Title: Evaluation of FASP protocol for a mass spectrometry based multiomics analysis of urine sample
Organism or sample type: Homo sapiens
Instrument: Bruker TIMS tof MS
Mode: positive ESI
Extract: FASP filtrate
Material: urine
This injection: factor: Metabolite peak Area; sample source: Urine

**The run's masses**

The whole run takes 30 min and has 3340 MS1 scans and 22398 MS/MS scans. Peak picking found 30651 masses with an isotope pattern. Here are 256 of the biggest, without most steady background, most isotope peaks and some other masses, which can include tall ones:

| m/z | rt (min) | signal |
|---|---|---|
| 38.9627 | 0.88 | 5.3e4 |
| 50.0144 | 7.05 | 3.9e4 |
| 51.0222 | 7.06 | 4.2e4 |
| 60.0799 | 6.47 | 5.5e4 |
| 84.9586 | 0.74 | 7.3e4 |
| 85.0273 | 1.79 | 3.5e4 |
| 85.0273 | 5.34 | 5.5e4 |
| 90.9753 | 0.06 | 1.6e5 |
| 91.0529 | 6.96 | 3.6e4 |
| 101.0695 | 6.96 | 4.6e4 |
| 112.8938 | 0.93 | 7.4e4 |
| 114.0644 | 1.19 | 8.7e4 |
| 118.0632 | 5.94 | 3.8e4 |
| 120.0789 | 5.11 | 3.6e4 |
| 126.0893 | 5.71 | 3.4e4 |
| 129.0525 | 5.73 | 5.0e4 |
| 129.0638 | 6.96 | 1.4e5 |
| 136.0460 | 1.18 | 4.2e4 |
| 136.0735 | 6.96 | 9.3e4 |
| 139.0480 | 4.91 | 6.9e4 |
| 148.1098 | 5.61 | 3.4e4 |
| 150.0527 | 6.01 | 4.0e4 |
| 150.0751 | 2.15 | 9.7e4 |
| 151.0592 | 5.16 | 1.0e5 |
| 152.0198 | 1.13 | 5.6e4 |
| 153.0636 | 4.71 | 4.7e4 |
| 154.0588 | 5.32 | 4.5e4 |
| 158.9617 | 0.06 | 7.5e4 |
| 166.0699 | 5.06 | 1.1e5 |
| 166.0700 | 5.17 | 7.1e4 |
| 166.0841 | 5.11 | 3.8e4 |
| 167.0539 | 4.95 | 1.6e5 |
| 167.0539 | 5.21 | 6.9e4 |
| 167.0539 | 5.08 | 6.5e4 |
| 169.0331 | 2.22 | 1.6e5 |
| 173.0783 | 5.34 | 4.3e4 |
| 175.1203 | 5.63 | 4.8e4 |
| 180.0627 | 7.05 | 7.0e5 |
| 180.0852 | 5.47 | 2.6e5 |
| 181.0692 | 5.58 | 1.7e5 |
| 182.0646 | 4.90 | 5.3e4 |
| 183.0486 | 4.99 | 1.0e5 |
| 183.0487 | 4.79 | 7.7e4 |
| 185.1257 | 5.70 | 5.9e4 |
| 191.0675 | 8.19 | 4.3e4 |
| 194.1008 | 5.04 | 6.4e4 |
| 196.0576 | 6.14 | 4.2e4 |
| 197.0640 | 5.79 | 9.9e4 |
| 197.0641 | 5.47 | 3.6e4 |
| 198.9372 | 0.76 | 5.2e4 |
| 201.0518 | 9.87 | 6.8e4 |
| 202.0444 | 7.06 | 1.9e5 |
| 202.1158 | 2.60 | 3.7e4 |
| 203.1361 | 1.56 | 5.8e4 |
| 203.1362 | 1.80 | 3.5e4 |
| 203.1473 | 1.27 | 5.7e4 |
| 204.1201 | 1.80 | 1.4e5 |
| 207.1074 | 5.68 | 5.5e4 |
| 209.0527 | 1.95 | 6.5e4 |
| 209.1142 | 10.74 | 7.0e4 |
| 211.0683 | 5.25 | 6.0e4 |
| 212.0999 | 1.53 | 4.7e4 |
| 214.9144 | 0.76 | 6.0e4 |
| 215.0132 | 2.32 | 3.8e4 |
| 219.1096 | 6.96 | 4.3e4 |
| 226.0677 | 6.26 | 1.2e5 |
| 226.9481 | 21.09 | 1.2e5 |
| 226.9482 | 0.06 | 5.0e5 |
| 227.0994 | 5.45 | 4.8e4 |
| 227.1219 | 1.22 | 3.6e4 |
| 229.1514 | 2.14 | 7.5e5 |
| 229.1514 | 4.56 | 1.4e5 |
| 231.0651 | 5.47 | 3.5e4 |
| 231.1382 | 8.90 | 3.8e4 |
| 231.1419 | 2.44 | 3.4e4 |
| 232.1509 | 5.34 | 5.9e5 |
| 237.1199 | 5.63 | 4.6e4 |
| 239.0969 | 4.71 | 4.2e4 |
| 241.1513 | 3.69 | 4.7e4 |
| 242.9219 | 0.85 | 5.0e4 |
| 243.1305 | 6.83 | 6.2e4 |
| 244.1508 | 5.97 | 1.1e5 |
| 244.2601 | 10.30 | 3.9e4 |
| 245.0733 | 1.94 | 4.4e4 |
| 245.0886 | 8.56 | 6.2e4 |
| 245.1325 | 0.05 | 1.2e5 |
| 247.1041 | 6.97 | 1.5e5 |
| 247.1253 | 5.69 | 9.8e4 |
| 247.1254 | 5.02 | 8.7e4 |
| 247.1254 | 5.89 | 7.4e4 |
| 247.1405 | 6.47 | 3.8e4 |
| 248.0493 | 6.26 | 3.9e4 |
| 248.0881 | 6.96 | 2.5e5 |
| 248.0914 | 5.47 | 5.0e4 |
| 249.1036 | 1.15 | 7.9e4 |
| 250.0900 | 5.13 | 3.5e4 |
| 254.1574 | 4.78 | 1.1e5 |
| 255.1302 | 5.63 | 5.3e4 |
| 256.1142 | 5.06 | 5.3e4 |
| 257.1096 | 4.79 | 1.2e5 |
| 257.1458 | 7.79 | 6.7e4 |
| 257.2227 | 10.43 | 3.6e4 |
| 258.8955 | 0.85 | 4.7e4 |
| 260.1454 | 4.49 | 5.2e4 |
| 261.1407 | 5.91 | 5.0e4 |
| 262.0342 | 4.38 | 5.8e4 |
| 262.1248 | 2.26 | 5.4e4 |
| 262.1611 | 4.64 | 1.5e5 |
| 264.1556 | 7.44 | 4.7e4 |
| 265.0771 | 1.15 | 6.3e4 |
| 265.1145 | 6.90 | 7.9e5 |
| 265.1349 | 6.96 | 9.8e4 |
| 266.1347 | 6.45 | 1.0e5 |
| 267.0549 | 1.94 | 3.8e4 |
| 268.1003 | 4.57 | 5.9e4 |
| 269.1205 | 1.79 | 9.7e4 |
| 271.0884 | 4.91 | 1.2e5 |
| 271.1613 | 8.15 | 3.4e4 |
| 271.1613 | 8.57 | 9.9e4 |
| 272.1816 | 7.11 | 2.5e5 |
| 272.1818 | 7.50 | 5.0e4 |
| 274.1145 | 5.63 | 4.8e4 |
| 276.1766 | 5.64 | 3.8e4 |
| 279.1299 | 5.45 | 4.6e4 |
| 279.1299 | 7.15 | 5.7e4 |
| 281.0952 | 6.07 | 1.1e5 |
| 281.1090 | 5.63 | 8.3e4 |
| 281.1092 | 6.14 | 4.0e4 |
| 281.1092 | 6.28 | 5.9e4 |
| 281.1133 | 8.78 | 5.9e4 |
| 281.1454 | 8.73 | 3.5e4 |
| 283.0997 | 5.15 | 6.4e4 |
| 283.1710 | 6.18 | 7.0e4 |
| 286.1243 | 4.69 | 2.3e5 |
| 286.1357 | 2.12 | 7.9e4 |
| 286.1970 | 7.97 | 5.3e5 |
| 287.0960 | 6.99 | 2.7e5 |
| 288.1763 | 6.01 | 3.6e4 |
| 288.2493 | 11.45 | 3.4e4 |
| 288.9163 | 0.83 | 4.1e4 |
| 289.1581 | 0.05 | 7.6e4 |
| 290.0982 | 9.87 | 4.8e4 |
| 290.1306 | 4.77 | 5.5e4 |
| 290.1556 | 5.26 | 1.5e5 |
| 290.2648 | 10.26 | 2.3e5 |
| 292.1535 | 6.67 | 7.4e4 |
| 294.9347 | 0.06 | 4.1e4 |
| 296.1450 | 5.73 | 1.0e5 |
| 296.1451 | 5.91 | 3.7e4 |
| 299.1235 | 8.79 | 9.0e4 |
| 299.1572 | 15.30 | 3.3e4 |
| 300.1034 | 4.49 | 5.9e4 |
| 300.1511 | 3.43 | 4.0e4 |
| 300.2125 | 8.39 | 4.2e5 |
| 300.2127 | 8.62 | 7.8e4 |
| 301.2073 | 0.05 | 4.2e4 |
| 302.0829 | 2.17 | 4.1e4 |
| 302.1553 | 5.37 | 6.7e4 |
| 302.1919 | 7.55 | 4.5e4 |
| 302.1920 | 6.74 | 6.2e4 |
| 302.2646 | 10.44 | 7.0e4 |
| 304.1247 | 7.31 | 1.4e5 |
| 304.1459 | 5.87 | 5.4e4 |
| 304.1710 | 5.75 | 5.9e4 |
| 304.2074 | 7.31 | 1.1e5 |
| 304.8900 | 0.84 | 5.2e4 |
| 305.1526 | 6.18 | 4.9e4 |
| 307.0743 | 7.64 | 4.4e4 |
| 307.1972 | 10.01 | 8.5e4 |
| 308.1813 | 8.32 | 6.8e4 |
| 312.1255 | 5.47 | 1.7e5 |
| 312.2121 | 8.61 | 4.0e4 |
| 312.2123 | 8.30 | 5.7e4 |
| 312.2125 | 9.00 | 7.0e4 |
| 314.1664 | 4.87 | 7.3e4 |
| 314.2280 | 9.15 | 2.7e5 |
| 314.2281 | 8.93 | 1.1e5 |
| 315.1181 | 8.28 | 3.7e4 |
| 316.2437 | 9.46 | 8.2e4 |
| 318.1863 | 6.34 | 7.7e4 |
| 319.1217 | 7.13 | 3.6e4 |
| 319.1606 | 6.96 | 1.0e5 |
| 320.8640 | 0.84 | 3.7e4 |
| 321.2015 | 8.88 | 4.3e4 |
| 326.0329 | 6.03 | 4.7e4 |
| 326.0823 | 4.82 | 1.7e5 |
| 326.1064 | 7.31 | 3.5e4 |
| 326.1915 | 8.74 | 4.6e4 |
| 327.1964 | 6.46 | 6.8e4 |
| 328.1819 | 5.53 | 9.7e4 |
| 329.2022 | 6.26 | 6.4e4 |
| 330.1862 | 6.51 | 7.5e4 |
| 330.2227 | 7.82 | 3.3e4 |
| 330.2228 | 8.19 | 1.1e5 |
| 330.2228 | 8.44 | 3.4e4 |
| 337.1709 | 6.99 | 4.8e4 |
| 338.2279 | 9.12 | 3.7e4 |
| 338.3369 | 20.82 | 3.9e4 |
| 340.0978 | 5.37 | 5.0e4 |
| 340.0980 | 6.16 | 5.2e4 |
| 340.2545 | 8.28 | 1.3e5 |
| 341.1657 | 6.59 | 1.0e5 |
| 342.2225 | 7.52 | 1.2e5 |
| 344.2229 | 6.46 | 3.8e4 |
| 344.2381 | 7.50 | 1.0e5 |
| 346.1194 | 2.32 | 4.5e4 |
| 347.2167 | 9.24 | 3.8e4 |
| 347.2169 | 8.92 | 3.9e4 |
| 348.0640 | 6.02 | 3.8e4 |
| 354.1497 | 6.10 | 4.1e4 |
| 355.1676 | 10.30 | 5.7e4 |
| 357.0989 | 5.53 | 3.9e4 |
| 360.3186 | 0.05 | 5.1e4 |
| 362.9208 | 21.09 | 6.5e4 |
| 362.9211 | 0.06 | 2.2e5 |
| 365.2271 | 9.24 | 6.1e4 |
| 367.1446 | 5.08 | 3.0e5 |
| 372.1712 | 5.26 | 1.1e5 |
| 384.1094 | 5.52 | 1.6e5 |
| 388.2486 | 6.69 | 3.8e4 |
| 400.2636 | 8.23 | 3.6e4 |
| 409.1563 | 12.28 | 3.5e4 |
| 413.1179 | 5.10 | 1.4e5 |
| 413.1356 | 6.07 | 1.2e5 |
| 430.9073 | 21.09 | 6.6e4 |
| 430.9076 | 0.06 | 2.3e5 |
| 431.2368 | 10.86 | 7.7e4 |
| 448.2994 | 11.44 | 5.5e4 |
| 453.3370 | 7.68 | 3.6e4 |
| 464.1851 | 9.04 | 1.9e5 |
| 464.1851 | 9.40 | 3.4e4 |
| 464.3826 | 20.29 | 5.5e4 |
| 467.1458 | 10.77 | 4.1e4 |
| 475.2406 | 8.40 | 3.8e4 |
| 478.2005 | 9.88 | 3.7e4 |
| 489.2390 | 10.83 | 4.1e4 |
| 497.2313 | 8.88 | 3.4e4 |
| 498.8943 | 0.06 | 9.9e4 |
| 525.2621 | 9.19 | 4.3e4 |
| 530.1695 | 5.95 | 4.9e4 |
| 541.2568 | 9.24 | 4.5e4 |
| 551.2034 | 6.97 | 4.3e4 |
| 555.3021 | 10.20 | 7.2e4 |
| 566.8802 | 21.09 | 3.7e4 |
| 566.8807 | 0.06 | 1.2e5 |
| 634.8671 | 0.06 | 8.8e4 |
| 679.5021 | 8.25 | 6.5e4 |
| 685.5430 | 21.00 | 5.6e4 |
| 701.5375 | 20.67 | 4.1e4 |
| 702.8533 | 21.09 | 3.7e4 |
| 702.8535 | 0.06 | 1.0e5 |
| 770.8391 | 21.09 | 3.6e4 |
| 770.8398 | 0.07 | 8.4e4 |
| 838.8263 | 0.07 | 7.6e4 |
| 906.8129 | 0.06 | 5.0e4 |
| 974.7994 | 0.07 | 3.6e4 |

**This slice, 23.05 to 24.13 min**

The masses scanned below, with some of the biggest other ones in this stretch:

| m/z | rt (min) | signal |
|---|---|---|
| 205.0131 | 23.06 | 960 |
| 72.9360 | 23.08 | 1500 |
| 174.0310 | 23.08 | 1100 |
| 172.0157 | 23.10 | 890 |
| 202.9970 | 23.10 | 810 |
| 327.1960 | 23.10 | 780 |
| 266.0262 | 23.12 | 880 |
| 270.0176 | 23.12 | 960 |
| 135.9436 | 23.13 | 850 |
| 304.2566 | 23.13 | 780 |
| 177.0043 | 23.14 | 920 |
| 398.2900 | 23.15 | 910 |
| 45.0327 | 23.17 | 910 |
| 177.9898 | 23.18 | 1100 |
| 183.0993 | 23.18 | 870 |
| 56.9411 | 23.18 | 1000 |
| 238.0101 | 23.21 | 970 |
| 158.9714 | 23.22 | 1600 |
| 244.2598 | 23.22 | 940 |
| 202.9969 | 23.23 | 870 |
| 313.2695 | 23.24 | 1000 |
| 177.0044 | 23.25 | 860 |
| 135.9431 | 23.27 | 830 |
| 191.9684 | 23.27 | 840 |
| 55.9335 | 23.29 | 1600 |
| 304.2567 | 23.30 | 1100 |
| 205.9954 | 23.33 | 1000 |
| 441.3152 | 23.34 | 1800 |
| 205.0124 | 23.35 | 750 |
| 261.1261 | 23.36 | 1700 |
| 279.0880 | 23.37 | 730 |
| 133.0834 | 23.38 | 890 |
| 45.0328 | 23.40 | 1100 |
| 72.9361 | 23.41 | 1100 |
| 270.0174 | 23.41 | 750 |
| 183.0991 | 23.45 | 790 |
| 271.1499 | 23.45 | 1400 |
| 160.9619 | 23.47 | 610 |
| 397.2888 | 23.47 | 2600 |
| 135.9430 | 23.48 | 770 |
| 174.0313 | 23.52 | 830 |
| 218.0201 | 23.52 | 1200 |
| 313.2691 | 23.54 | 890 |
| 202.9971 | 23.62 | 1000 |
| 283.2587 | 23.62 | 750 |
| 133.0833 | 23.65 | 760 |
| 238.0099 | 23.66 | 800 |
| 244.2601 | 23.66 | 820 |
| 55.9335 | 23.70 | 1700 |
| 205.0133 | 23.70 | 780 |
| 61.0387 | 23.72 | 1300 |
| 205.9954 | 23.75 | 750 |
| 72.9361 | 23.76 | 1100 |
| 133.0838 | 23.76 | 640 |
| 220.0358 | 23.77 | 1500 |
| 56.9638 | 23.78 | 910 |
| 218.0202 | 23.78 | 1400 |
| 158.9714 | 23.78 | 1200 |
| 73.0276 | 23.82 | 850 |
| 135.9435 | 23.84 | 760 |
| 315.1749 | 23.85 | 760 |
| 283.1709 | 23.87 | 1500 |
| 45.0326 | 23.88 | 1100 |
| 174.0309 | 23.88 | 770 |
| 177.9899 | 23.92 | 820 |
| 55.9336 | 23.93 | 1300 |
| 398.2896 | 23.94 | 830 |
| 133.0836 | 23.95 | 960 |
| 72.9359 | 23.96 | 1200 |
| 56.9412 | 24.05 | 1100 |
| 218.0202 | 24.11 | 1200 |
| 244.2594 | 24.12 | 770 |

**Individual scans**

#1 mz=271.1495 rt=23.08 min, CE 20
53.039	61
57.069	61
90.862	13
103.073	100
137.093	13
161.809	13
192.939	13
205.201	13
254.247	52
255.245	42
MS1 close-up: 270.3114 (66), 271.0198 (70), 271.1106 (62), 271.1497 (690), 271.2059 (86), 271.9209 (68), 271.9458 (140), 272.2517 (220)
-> By mass alone: 57.069 C4H9+, 53.039 C4H5+.

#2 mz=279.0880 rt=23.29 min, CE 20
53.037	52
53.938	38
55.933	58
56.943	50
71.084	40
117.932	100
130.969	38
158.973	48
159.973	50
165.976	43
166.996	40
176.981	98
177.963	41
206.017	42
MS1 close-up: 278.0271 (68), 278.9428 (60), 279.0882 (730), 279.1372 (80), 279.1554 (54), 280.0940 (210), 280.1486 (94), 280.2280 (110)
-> By mass alone: 71.084 C5H11+.

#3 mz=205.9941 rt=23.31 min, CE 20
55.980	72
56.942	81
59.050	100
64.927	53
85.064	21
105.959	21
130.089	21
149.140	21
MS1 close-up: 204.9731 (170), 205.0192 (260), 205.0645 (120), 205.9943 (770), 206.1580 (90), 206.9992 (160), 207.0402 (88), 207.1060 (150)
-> Not annotated.

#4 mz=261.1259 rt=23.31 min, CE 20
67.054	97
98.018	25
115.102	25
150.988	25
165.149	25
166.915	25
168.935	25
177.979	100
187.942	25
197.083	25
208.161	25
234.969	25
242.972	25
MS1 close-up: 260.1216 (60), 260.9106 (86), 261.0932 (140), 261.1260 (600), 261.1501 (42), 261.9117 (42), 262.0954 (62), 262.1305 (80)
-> Best ion formula, uncertain: C10H22NaO6+. Another ion of the same compound would help confirm this. Some main peaks are unassigned, so the spectrum may be mixed.

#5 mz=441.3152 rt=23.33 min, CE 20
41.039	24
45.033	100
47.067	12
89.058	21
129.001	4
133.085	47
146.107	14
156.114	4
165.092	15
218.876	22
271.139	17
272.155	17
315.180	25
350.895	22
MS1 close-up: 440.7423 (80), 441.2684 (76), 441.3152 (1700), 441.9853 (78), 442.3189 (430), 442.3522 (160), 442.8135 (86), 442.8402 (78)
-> By mass alone: 89.058 C4H9O2+, 45.033 C2H5O+, 41.039 C3H5+. Often a marker: 89.058 (polyethylene glycol unit); isomers are possible.

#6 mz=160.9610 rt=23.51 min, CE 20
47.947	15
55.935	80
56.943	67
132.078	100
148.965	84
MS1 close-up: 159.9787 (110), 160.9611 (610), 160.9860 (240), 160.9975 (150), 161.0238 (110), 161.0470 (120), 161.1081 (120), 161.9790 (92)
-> Reads as inorganic or metal-containing ion. Confidence 0.65. The spectrum may be mixed.

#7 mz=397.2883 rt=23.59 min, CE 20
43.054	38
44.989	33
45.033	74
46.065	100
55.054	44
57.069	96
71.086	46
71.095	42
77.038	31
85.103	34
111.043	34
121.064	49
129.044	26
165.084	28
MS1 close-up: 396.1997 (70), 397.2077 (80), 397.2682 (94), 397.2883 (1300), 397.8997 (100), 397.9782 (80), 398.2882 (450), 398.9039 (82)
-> Best ion formula, uncertain: C23H41O5+. This scan alone may not settle the call. Confidence 0.80.
Peak assignments: 43.054 C3H7+; 45.033 C2H5O+; 55.054 C4H7+; 57.069 C4H9+; 71.086 C5H11+; 77.038 C6H5+; 111.043 C6H7O2+; 121.064 C8H9O+

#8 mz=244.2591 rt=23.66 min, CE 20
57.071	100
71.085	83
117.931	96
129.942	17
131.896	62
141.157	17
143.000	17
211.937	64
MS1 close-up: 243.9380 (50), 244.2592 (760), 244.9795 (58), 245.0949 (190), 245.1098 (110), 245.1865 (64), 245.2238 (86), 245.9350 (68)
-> Best ion formula, uncertain: C15H34NO+. This scan alone may not settle the call. Some main peaks are unassigned, so the spectrum may be mixed.

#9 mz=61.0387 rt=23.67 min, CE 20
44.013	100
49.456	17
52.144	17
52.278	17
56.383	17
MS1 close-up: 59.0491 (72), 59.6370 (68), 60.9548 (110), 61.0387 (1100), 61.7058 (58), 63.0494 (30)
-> Ion formula CH5N2O+; adduct and structure open. This scan alone may not settle the call. Confidence 0.98.
Candidates for CH4N2O [M+H]+, with the chance of each: Urea, NC(N)=O (19%); Formylhydrazine, NNC=O (5%); not listed (76%)
Peak assignments: 44.013 CH2NO+ (NH3 lost)

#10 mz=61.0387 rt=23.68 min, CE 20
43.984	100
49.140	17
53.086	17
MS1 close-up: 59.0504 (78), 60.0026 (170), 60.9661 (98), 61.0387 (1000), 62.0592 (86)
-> Best ion formula, uncertain: CH5N2O+. This scan alone may not settle the call. Some main peaks are unassigned, so the spectrum may be mixed.

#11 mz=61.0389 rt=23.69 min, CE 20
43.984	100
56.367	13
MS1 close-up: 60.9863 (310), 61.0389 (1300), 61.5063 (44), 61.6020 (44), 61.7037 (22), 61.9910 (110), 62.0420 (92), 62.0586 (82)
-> Best ion formula, uncertain: CH5N2O+. This scan alone may not settle the call. Some main peaks are unassigned, so the spectrum may be mixed.

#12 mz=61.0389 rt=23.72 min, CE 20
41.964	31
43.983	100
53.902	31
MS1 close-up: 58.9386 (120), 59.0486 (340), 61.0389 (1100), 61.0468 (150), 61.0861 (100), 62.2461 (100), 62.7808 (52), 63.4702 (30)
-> Best ion formula, uncertain: CH5N2O+. Some main peaks are unassigned, so the spectrum may be mixed.

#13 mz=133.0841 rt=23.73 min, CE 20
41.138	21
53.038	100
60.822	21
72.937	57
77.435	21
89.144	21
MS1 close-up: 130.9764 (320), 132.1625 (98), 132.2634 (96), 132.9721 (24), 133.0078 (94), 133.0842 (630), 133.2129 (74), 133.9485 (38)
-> Best ion formula, uncertain: C6H13O3+. Some main peaks are unassigned, so the spectrum may be mixed.

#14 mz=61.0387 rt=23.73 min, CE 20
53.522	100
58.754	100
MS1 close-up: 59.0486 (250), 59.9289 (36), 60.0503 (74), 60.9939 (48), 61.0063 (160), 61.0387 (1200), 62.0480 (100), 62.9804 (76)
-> Ion formula CH5N2O+; adduct and structure open. This scan alone may not settle the call.

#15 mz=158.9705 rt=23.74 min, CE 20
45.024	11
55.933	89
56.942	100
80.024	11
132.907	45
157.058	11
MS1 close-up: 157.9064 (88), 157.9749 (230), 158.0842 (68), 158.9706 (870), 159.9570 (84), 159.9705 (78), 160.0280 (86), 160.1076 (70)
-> Reads as inorganic or metal-containing ion. Confidence 0.80.

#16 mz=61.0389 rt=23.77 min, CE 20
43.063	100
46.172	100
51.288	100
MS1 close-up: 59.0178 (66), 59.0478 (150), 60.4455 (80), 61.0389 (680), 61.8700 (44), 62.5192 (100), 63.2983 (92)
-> Ion formula CH5N2O+; adduct and structure open. This scan alone may not settle the call. Some main peaks are unassigned, so the spectrum may be mixed.

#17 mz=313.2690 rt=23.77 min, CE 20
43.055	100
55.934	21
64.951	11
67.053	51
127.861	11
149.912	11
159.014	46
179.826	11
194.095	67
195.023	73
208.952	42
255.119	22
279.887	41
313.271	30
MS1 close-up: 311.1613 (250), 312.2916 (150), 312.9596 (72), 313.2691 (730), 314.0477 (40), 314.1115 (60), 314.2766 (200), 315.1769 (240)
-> Best ion formula, uncertain: C19H37O3+. This scan alone may not settle the call. Some main peaks are unassigned, so the spectrum may be mixed.

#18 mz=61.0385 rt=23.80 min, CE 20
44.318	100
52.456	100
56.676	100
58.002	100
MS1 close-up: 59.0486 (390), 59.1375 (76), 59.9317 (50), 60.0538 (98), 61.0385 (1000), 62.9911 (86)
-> Ion formula CH5N2O+; adduct and structure open. This scan alone may not settle the call. Some main peaks are unassigned, so the spectrum may be mixed.

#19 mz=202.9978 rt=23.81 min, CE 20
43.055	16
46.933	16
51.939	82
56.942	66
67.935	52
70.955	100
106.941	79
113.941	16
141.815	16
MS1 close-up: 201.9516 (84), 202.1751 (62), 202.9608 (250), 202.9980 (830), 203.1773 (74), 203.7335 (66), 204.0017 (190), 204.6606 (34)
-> Reads as inorganic or metal-containing ion. Confidence 0.65.

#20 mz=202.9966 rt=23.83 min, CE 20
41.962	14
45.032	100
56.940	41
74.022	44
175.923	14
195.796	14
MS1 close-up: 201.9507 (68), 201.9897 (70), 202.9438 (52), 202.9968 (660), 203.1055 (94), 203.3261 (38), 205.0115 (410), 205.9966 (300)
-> Reads as inorganic or metal-containing ion. This scan alone may not settle the call. Confidence 0.78.

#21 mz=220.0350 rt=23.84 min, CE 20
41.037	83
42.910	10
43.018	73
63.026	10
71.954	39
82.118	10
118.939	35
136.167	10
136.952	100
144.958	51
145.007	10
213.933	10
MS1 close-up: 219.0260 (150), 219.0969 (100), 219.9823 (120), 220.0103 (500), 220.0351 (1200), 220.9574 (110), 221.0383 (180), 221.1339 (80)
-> Reads as inorganic or metal-containing ion. This scan alone may not settle the call. Confidence 0.75.

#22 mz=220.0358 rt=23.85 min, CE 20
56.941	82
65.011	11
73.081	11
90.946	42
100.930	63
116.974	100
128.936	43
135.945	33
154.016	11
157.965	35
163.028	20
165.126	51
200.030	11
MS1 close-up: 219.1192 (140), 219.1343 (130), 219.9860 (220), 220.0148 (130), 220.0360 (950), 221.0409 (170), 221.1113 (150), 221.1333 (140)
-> Reads as inorganic or metal-containing ion. Confidence 0.65.

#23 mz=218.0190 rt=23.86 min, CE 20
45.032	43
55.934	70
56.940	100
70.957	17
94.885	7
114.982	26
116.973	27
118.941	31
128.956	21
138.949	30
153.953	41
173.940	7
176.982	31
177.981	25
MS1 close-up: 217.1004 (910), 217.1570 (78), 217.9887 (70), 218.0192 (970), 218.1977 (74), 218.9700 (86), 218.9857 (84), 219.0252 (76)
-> Reads as inorganic or metal-containing ion. Confidence 0.65.

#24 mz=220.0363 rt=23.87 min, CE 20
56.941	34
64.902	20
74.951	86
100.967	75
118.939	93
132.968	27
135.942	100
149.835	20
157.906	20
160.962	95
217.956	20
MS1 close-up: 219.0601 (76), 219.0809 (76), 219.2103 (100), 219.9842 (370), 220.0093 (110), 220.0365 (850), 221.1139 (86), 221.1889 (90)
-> Reads as inorganic or metal-containing ion. Confidence 0.65.

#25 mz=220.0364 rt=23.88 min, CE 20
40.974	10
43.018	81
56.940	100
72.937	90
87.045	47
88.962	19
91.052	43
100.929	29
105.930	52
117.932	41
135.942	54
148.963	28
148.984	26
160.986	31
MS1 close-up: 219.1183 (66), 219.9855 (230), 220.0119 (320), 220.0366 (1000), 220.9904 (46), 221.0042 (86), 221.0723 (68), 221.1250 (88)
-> Reads as inorganic or metal-containing ion. Confidence 0.65.

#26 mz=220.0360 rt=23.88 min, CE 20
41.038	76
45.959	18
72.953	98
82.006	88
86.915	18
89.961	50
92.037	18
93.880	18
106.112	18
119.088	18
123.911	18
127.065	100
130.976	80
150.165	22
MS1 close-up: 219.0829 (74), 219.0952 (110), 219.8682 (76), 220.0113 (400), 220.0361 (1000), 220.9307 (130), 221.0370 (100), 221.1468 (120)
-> Reads as inorganic or metal-containing ion. This scan alone may not settle the call. Confidence 0.78.

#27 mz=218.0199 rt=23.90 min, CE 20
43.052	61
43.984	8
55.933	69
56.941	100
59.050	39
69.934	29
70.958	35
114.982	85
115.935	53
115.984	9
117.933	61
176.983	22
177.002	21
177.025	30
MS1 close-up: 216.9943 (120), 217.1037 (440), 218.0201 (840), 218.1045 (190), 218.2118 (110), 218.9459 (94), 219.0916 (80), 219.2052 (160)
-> Reads as inorganic or metal-containing ion. Confidence 0.65.

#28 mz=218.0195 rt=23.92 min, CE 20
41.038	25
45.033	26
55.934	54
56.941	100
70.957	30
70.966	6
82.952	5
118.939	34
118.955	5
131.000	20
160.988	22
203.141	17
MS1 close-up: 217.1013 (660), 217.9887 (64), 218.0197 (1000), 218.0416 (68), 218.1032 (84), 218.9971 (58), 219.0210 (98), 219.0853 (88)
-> Reads as inorganic or metal-containing ion. Confidence 0.65.

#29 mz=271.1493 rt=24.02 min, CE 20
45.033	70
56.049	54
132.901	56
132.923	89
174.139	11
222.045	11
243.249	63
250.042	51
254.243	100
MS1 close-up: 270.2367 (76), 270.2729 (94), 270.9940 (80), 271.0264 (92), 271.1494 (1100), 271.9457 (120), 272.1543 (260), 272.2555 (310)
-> By mass alone: 56.049 C3H6N+, 45.033 C2H5O+.

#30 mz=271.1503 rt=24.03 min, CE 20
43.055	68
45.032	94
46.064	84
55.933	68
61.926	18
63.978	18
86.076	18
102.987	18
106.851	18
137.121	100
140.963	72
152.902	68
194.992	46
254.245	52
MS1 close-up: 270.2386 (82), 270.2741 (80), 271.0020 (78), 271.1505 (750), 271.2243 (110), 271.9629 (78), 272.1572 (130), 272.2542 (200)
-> By mass alone: 46.064 C2H8N+, 45.032 C2H5O+, 43.055 C3H7+.

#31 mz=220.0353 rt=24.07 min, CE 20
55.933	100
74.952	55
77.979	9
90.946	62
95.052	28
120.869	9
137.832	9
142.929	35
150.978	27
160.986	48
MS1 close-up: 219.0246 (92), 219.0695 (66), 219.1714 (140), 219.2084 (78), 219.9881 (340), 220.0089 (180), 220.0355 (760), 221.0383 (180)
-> Reads as inorganic or metal-containing ion. Confidence 0.65.

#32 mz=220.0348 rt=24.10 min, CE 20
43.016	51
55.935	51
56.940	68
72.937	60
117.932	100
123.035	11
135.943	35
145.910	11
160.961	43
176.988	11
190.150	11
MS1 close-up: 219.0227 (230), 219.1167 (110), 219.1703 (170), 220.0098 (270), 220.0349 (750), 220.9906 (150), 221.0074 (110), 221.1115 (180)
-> Reads as inorganic or metal-containing ion. Confidence 0.80.

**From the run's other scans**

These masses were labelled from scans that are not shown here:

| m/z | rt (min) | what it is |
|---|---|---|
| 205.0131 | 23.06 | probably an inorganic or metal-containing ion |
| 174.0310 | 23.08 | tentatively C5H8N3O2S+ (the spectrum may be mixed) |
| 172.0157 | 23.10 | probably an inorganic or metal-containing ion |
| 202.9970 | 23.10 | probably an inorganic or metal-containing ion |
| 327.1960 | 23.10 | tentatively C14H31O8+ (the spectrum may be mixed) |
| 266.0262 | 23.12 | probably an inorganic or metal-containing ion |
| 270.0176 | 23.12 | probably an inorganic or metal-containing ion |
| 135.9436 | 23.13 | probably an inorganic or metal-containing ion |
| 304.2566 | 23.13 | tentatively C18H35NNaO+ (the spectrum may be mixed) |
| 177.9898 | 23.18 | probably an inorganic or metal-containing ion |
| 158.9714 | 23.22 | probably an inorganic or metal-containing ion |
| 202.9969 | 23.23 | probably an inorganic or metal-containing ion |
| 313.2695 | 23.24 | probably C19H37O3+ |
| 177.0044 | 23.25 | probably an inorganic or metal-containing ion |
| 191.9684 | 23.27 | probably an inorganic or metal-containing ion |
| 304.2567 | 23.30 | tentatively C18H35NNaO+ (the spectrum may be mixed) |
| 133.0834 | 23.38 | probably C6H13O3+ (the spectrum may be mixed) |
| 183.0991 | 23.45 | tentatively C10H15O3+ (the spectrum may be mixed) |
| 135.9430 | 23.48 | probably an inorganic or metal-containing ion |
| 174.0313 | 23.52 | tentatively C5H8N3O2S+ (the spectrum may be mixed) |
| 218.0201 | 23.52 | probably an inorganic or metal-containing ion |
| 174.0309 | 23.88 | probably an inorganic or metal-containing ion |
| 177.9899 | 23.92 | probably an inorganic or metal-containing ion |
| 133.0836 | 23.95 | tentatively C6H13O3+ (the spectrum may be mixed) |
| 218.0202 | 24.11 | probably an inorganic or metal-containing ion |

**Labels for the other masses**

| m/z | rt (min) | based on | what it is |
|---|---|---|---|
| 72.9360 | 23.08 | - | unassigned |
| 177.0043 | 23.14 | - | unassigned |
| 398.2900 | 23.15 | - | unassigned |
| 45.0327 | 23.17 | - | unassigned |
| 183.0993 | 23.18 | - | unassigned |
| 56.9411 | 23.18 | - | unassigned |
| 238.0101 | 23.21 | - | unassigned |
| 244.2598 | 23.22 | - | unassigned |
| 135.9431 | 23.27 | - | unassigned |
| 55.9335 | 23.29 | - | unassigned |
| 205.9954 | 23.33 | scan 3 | unassigned |
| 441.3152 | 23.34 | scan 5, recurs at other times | unassigned (perhaps background, or a peak's tail) |
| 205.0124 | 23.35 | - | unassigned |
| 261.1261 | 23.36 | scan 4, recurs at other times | tentatively C10H22NaO6+ (the spectrum may be mixed) (perhaps background, or a peak's tail) |
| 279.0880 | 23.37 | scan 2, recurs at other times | unassigned (perhaps background, or a peak's tail) |
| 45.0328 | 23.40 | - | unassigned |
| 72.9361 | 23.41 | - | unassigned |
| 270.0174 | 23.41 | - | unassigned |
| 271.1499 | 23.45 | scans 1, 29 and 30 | unassigned |
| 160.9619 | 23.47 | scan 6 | probably an inorganic or metal-containing ion |
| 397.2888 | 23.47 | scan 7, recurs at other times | tentatively C23H41O5+ (perhaps background, or a peak's tail) |
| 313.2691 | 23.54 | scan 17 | tentatively C19H37O3+ (the spectrum may be mixed) |
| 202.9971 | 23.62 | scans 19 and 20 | probably an inorganic or metal-containing ion |
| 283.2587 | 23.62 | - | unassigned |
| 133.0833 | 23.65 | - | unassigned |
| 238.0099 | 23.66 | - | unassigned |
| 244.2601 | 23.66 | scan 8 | tentatively C15H34NO+ (the spectrum may be mixed) |
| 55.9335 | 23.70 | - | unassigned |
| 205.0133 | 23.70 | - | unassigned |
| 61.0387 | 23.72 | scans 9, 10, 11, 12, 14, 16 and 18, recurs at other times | probably CH5N2O+ (perhaps background, or a peak's tail) |
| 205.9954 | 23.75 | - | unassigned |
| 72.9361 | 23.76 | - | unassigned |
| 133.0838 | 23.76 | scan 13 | tentatively C6H13O3+ (the spectrum may be mixed) |
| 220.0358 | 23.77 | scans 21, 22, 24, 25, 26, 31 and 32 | probably an inorganic or metal-containing ion |
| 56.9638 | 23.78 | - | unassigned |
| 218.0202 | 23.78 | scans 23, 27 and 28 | probably an inorganic or metal-containing ion |
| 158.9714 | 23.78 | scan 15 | probably an inorganic or metal-containing ion |
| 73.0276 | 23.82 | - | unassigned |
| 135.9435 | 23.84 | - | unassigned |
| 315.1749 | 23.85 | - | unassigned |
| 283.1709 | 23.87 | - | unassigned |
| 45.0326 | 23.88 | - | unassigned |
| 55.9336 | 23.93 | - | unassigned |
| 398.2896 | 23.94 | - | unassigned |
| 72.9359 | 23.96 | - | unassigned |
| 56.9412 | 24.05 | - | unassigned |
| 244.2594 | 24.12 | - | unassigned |